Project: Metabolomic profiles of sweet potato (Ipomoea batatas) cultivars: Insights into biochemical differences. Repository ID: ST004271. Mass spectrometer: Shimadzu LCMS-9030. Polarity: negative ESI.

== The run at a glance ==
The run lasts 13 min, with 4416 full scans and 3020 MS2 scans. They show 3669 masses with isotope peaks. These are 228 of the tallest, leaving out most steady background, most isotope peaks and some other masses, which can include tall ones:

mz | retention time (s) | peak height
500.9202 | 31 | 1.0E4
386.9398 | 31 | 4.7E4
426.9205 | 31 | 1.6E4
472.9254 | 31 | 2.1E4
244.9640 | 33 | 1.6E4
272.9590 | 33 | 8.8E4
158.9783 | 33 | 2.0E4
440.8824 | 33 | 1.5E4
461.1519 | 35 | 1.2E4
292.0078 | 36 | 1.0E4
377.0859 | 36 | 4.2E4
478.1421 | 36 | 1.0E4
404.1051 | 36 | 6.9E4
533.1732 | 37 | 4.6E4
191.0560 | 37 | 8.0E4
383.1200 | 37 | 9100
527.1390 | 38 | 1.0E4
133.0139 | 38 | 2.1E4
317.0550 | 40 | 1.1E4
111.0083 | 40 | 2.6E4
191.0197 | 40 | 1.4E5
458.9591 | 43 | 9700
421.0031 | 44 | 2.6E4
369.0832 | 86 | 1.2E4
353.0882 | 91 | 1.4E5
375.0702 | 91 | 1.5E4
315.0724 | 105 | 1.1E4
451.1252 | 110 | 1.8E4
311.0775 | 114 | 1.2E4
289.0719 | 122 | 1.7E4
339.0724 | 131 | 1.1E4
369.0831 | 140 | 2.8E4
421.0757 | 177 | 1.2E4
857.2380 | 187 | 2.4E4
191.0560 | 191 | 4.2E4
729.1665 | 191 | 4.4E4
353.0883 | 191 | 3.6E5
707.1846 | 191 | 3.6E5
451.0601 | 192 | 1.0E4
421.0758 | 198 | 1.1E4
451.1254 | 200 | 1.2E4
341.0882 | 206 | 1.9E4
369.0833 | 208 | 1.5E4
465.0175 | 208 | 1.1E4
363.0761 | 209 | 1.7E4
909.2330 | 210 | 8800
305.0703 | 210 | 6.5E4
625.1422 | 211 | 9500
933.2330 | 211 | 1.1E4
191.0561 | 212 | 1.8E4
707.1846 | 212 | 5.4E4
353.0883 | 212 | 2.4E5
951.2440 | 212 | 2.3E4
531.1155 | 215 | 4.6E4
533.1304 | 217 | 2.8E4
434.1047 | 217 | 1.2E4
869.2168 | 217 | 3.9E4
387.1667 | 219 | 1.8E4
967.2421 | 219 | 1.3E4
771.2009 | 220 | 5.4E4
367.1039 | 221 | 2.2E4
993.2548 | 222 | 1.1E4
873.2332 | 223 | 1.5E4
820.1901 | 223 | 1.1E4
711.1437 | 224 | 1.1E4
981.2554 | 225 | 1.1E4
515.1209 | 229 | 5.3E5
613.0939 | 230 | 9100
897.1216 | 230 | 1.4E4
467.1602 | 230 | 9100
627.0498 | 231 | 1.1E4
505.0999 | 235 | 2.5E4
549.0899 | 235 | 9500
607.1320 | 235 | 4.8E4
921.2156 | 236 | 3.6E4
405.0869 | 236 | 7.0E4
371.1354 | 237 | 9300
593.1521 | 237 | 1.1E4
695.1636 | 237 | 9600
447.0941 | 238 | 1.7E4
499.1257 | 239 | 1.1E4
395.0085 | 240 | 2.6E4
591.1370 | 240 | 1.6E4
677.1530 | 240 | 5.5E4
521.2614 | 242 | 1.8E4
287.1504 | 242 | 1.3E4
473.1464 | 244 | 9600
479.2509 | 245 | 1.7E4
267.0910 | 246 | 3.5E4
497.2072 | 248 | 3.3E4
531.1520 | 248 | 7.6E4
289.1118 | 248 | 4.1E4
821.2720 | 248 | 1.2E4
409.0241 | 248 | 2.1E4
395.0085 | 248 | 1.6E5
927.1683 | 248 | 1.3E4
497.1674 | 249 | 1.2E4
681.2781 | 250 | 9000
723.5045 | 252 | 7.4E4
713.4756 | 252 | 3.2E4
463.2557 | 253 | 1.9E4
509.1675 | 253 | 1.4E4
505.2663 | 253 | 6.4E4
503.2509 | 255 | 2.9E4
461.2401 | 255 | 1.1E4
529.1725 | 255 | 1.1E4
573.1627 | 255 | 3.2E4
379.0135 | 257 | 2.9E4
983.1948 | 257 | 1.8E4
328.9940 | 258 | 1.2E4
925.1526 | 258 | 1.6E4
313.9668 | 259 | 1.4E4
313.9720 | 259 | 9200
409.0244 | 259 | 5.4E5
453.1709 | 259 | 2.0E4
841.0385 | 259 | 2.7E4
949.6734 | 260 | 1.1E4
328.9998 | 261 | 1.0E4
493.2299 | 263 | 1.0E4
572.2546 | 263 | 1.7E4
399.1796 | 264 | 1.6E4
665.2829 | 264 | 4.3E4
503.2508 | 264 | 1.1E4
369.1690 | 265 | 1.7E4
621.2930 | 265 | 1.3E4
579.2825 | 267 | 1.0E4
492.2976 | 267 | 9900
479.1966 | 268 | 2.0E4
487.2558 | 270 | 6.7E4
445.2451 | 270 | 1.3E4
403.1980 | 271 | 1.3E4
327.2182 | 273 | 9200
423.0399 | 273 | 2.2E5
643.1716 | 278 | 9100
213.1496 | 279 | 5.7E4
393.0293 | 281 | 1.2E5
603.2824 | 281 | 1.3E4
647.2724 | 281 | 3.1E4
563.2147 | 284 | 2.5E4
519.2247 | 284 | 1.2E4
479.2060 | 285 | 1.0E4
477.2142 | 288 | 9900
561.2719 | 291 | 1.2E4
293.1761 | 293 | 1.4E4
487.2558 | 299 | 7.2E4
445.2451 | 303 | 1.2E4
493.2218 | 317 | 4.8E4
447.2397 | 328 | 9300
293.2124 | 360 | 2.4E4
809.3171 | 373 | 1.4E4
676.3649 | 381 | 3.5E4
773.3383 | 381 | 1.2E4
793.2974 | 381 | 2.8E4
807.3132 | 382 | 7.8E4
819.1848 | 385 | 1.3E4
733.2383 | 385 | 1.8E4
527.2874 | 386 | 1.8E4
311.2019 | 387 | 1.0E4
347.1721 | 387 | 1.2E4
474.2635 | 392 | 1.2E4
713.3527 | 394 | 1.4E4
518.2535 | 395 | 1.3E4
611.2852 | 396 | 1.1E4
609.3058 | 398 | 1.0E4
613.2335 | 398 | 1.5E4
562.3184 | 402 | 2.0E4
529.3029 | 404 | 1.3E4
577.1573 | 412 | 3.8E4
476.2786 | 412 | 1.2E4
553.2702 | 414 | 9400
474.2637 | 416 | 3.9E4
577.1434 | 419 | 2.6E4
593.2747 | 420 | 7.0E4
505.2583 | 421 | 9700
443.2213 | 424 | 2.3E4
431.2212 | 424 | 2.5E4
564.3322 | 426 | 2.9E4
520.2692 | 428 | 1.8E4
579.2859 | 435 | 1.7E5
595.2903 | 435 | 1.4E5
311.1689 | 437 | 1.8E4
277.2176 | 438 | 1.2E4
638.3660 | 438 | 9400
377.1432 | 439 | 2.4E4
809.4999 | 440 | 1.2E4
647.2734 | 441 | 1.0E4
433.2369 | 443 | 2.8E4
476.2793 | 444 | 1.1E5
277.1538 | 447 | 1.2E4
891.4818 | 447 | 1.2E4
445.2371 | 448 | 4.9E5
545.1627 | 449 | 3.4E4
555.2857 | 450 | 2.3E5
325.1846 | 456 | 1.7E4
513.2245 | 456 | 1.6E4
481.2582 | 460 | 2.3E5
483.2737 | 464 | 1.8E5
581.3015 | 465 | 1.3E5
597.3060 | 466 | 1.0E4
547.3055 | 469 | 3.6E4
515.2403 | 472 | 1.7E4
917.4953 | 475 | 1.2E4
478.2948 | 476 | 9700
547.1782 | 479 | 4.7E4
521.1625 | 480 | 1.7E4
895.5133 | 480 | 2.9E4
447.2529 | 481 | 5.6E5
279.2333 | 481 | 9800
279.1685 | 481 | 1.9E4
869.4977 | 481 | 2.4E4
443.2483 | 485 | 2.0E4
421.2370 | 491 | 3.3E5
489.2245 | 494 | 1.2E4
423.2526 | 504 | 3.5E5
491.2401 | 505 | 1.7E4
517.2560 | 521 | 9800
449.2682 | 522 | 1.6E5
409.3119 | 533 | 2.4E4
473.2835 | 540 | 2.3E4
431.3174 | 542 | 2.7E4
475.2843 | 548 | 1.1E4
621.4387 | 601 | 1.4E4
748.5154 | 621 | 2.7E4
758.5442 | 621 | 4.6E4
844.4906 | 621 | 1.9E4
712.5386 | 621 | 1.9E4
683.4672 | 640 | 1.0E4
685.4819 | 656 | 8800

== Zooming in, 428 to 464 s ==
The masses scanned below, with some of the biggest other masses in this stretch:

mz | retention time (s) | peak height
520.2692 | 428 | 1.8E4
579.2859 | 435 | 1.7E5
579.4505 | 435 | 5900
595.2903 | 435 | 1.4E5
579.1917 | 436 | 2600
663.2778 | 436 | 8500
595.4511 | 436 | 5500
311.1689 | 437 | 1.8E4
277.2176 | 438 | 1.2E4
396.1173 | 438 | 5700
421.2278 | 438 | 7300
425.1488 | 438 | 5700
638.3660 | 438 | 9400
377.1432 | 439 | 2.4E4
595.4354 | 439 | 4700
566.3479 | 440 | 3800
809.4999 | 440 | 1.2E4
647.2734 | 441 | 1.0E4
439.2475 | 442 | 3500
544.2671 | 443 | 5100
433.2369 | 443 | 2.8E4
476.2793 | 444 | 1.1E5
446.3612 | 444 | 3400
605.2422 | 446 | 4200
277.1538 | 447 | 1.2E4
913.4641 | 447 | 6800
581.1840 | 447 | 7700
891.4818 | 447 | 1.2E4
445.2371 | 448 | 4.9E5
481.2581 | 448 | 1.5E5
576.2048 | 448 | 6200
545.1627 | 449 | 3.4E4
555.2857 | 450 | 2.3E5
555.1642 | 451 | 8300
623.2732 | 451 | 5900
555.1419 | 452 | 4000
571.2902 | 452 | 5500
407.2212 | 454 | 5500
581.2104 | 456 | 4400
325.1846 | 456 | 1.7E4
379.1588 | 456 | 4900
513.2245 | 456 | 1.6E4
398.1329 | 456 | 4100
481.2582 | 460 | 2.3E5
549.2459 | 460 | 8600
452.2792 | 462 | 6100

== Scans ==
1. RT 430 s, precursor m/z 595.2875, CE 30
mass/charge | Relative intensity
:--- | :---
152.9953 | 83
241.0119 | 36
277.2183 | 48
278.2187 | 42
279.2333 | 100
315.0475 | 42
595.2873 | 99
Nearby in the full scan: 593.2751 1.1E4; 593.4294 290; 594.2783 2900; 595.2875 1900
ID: Lipid: LPI 18:2 (C27H49O12P, [M-H]-).
Assigned peaks: 595.2873: C27H48O12P- (precursor) | 315.0475: C9H16O10P- | 279.2333: C18H31O2- | 241.0119: C6H10O8P- | 152.9953: C3H6O5P-

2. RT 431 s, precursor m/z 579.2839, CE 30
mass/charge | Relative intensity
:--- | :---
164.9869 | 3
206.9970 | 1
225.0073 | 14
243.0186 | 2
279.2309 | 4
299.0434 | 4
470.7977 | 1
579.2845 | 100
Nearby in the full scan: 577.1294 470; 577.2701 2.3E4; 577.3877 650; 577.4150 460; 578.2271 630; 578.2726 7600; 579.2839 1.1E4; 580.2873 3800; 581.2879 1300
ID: Composition C27H47O11S-; not identified further. Class: Glycerolipids.
Assigned peaks: 579.2845: C27H47O11S- (precursor) | 299.0434: C9H15O9S- | 243.0186: C6H11O8S- | 225.0073: C6H9O7S- | 206.9970: C6H7O6S- | 164.9869: C4H5O5S-

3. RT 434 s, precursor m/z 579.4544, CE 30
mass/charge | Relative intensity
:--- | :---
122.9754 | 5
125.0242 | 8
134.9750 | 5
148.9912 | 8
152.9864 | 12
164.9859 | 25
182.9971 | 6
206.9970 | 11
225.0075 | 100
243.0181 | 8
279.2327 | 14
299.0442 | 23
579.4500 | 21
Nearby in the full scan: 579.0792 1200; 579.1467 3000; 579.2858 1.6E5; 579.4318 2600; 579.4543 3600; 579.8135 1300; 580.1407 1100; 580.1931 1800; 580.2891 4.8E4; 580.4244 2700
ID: Fragments with one fitting formula: 125.0242 C6H5O3-. Candidate ion formulas, none certain: C30H64N2O6P- 0.10. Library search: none. The spectrum may be mixed.

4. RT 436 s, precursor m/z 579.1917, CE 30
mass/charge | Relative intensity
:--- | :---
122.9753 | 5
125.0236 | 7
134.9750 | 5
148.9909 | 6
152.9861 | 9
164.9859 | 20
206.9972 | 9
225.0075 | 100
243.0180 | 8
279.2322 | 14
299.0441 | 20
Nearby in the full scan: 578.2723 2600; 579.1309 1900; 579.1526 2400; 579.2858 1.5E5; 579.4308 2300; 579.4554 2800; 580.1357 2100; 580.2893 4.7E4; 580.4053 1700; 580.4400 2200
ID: Candidate ion formulas, none certain: C28H35O11S- 0.10. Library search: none. The spectrum may be mixed.

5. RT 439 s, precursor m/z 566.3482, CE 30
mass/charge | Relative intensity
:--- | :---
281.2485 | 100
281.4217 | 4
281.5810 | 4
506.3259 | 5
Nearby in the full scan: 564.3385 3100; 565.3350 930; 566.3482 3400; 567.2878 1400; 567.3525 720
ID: [M+HCOO]- of LPC 18:1, C26H52NO7P.
Assigned peaks: 506.3259: C25H49NO7P- (C2H4O2 lost) | 281.2485: C18H33O2-

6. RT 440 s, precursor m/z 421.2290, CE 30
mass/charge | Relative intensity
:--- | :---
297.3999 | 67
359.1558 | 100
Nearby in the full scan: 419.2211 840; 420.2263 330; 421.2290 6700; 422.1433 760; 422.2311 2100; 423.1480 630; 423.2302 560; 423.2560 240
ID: Best ion formula, uncertain: C20H37O7S-. This scan alone may not settle the call.

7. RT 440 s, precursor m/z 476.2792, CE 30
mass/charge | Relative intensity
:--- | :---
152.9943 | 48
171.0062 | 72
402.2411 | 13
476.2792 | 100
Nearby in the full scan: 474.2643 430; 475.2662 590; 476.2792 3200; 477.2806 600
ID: Composition C23H43NO7P-; not identified further.
Assigned peaks: 476.2792: C23H43NO7P- (precursor) | 402.2411: C20H37NO5P- (C3H6O2 lost) | 171.0062: C3H8O6P-

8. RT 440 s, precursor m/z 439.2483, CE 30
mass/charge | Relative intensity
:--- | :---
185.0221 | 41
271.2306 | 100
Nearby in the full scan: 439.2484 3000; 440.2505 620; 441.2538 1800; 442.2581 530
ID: Best ion formula, uncertain: C20H40O8P-. This ion alone may not settle the call. Much of the strong signal is not assigned to this ion.

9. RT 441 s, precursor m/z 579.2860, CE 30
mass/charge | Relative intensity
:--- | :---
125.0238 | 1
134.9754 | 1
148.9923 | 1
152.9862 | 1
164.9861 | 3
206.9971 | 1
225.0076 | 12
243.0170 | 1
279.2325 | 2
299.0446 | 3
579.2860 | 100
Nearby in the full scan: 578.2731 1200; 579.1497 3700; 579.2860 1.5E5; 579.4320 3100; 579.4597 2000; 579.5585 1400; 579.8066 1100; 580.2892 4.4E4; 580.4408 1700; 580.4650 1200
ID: Likely the lipid SQMG 18:2 (C27H48O11S, [M-H]-).
Assigned peaks: 579.2860: C27H47O11S- (precursor) | 299.0446: C9H15O9S- | 279.2325: C18H31O2- | 243.0170: C6H11O8S- | 225.0076: C6H9O7S- | 206.9971: C6H7O6S- | 164.9861: C4H5O5S- | 152.9862: C3H5O5S- | 134.9754: C3H3O4S- | 125.0238: C6H5O3-

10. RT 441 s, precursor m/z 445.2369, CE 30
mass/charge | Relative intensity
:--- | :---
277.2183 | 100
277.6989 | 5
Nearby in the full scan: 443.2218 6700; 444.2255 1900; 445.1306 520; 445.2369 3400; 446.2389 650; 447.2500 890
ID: Composition C22H38O7P-; not identified further. This ion alone may not settle the call.

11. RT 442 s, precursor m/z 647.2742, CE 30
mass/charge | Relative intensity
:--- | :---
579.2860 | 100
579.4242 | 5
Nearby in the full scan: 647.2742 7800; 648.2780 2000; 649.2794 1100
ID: Tentatively the lipid SQMG 18:2 (C27H48O11S, [M-H+HCOONa]-). This ion alone may not settle the call.
Assigned peaks: 579.2860: C27H47O11S- (CHNaO2 lost)

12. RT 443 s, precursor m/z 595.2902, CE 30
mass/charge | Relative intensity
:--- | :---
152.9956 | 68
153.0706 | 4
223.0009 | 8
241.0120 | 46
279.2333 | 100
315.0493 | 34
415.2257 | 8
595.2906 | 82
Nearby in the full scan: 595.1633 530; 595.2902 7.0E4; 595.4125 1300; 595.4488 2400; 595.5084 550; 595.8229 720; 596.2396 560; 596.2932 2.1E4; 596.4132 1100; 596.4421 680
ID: [M-H]- of LPI 18:2, C27H49O12P (rule-based lipid annotation).
Assigned peaks: 595.2906: C27H48O12P- (precursor) | 415.2257: C21H36O6P- (C6H12O6 lost) | 279.2333: C18H31O2- | 241.0120: C6H10O8P- | 223.0009: C6H8O7P- | 152.9956: C3H6O5P-

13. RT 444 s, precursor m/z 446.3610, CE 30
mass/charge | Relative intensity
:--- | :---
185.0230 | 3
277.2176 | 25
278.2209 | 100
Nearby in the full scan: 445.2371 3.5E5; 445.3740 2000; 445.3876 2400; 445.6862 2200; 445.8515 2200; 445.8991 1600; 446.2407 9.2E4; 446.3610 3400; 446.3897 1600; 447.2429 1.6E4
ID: Candidate ion formulas, none certain: C23H48N3O5- 0.22. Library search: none. The spectrum may be mixed.

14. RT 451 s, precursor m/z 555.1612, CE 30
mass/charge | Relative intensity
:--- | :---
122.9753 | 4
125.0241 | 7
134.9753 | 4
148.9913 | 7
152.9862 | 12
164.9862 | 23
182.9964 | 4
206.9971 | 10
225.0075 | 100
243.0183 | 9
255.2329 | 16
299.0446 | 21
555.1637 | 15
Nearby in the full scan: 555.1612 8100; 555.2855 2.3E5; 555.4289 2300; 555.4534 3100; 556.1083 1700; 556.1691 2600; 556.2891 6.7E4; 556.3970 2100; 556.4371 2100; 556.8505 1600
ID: Fragments with one fitting formula: 125.0241 C6H5O3-. Candidate ion formulas, none certain: C20H32N2O14P- 0.31. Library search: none. The spectrum may be mixed.

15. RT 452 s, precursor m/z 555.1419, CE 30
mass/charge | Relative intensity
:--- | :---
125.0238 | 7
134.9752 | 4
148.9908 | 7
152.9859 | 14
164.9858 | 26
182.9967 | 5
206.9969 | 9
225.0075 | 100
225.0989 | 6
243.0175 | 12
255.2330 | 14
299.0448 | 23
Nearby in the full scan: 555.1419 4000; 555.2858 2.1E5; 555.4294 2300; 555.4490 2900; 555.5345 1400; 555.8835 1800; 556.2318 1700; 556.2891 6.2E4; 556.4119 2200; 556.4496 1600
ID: Candidate ion formulas, none certain: C22H27N4O11S- 0.20. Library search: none. The spectrum may be mixed.

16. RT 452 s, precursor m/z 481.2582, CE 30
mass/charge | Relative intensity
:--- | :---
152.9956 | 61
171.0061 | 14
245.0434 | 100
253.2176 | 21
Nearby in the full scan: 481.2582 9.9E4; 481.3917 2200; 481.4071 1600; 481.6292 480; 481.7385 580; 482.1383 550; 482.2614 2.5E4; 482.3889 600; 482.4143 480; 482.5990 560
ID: Lipid: LPG 16:1 (C22H43O9P, [M-H]-). Double-bond position and branching are not determined.
Assigned peaks: 253.2176: C16H29O2- | 245.0434: C6H14O8P- | 171.0061: C3H8O6P- | 152.9956: C3H6O5P-

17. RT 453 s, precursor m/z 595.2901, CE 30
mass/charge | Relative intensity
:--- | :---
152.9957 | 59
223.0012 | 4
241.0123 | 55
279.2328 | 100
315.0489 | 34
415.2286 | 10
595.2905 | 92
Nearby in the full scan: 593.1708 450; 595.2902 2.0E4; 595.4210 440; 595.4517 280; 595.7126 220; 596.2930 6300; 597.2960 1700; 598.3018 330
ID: [M-H]- of LPI 18:2, C27H49O12P (rule-based lipid annotation).
Assigned peaks: 595.2905: C27H48O12P- (precursor) | 315.0489: C9H16O10P- | 279.2328: C18H31O2- | 241.0123: C6H10O8P- | 223.0012: C6H8O7P- | 152.9957: C3H6O5P-

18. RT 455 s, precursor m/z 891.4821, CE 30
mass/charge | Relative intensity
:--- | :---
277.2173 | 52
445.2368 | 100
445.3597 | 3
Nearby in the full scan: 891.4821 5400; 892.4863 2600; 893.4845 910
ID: This mass peaks at the same time as that of scan 10, and the two masses fit one molecule, C22H39O7P, as [M-H]- there and [2M-H]- here. That would make the ion C44H77O14P2-.
Assigned peaks: 277.2173: C18H29O2-

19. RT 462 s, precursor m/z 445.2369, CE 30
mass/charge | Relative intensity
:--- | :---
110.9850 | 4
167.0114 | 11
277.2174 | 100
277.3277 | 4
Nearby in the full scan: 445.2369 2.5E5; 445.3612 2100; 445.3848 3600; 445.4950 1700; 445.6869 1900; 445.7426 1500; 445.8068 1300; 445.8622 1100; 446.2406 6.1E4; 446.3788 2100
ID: Composition C22H38O7P-; not identified further.
Assigned peaks: 277.2174: C18H29O2- (C4H9O5P lost) | 167.0114: C4H8O5P-

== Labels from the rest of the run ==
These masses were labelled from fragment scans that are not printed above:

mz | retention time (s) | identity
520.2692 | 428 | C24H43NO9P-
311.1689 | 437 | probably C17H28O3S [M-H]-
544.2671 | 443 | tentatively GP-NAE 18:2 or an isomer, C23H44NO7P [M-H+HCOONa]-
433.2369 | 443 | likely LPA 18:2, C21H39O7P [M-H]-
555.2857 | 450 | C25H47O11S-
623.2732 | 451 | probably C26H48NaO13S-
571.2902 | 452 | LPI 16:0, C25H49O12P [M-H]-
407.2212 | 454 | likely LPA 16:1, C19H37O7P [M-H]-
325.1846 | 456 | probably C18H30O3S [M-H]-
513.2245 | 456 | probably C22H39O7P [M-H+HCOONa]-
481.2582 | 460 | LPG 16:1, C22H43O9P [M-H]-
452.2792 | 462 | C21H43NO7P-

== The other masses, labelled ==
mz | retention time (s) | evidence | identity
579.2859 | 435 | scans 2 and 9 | likely SQMG 18:2, C27H48O11S [M-H]-
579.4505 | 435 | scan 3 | no label
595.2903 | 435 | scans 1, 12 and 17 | LPI 18:2, C27H49O12P [M-H]-
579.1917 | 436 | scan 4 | no label
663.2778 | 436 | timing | probably [M-H+HCOONa]- of the molecule that gives 595.2903 (LPI 18:2)
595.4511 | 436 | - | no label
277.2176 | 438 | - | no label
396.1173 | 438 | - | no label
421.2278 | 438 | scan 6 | tentatively C20H37O7S-
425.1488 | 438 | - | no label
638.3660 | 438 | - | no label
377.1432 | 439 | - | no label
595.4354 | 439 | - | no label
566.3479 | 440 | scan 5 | LPC 18:1, C26H52NO7P [M+HCOO]-
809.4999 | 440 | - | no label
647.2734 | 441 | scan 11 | tentatively SQMG 18:2, C27H48O11S [M-H+HCOONa]-
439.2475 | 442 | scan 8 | tentatively C20H40O8P- (the spectrum may be mixed)
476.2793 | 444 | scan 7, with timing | probably [M-H]- of the molecule that gives 544.2671 (tentatively GP-NAE 18:2 or an isomer)
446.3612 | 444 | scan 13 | no label
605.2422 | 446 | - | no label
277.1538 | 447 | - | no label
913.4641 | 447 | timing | probably [2M+Na-2H]- of the molecule that gives 445.2371 (C22H39O7P)
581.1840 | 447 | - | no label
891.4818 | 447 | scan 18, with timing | probably [2M-H]- of the molecule that gives 445.2371 (C22H39O7P)
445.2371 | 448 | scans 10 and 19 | probably C22H38O7P-, which with 891.4818 and 913.4641 fits [M-H]- of C22H39O7P
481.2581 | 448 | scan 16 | LPG 16:1, C22H43O9P [M-H]-
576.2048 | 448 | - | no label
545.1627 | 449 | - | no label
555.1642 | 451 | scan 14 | no label
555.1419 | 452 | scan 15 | no label
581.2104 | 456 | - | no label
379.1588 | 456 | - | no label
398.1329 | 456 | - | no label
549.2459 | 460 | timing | probably [M-H+HCOONa]- of the molecule that gives 481.2582 (LPG 16:1)

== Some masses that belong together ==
- At 435 s, 2 masses probably come from one molecule, LPI 18:2 (C27H49O12P): 595.2903 [M-H]- and 663.2778 [M-H+HCOONa]-.
- At 443 s, 2 masses probably come from one molecule, tentatively GP-NAE 18:2 or an isomer (C23H44NO7P): 544.2671 [M-H+HCOONa]- and 476.2793 [M-H]-.
- At 448 s, 3 masses probably come from one molecule, C22H39O7P: 445.2371 [M-H]-, 891.4818 [2M-H]- and 913.4641 [2M+Na-2H]-.
- At 460 s, 2 masses probably come from one molecule, LPG 16:1 (C22H43O9P): 481.2582 [M-H]- and 549.2459 [M-H+HCOONa]-.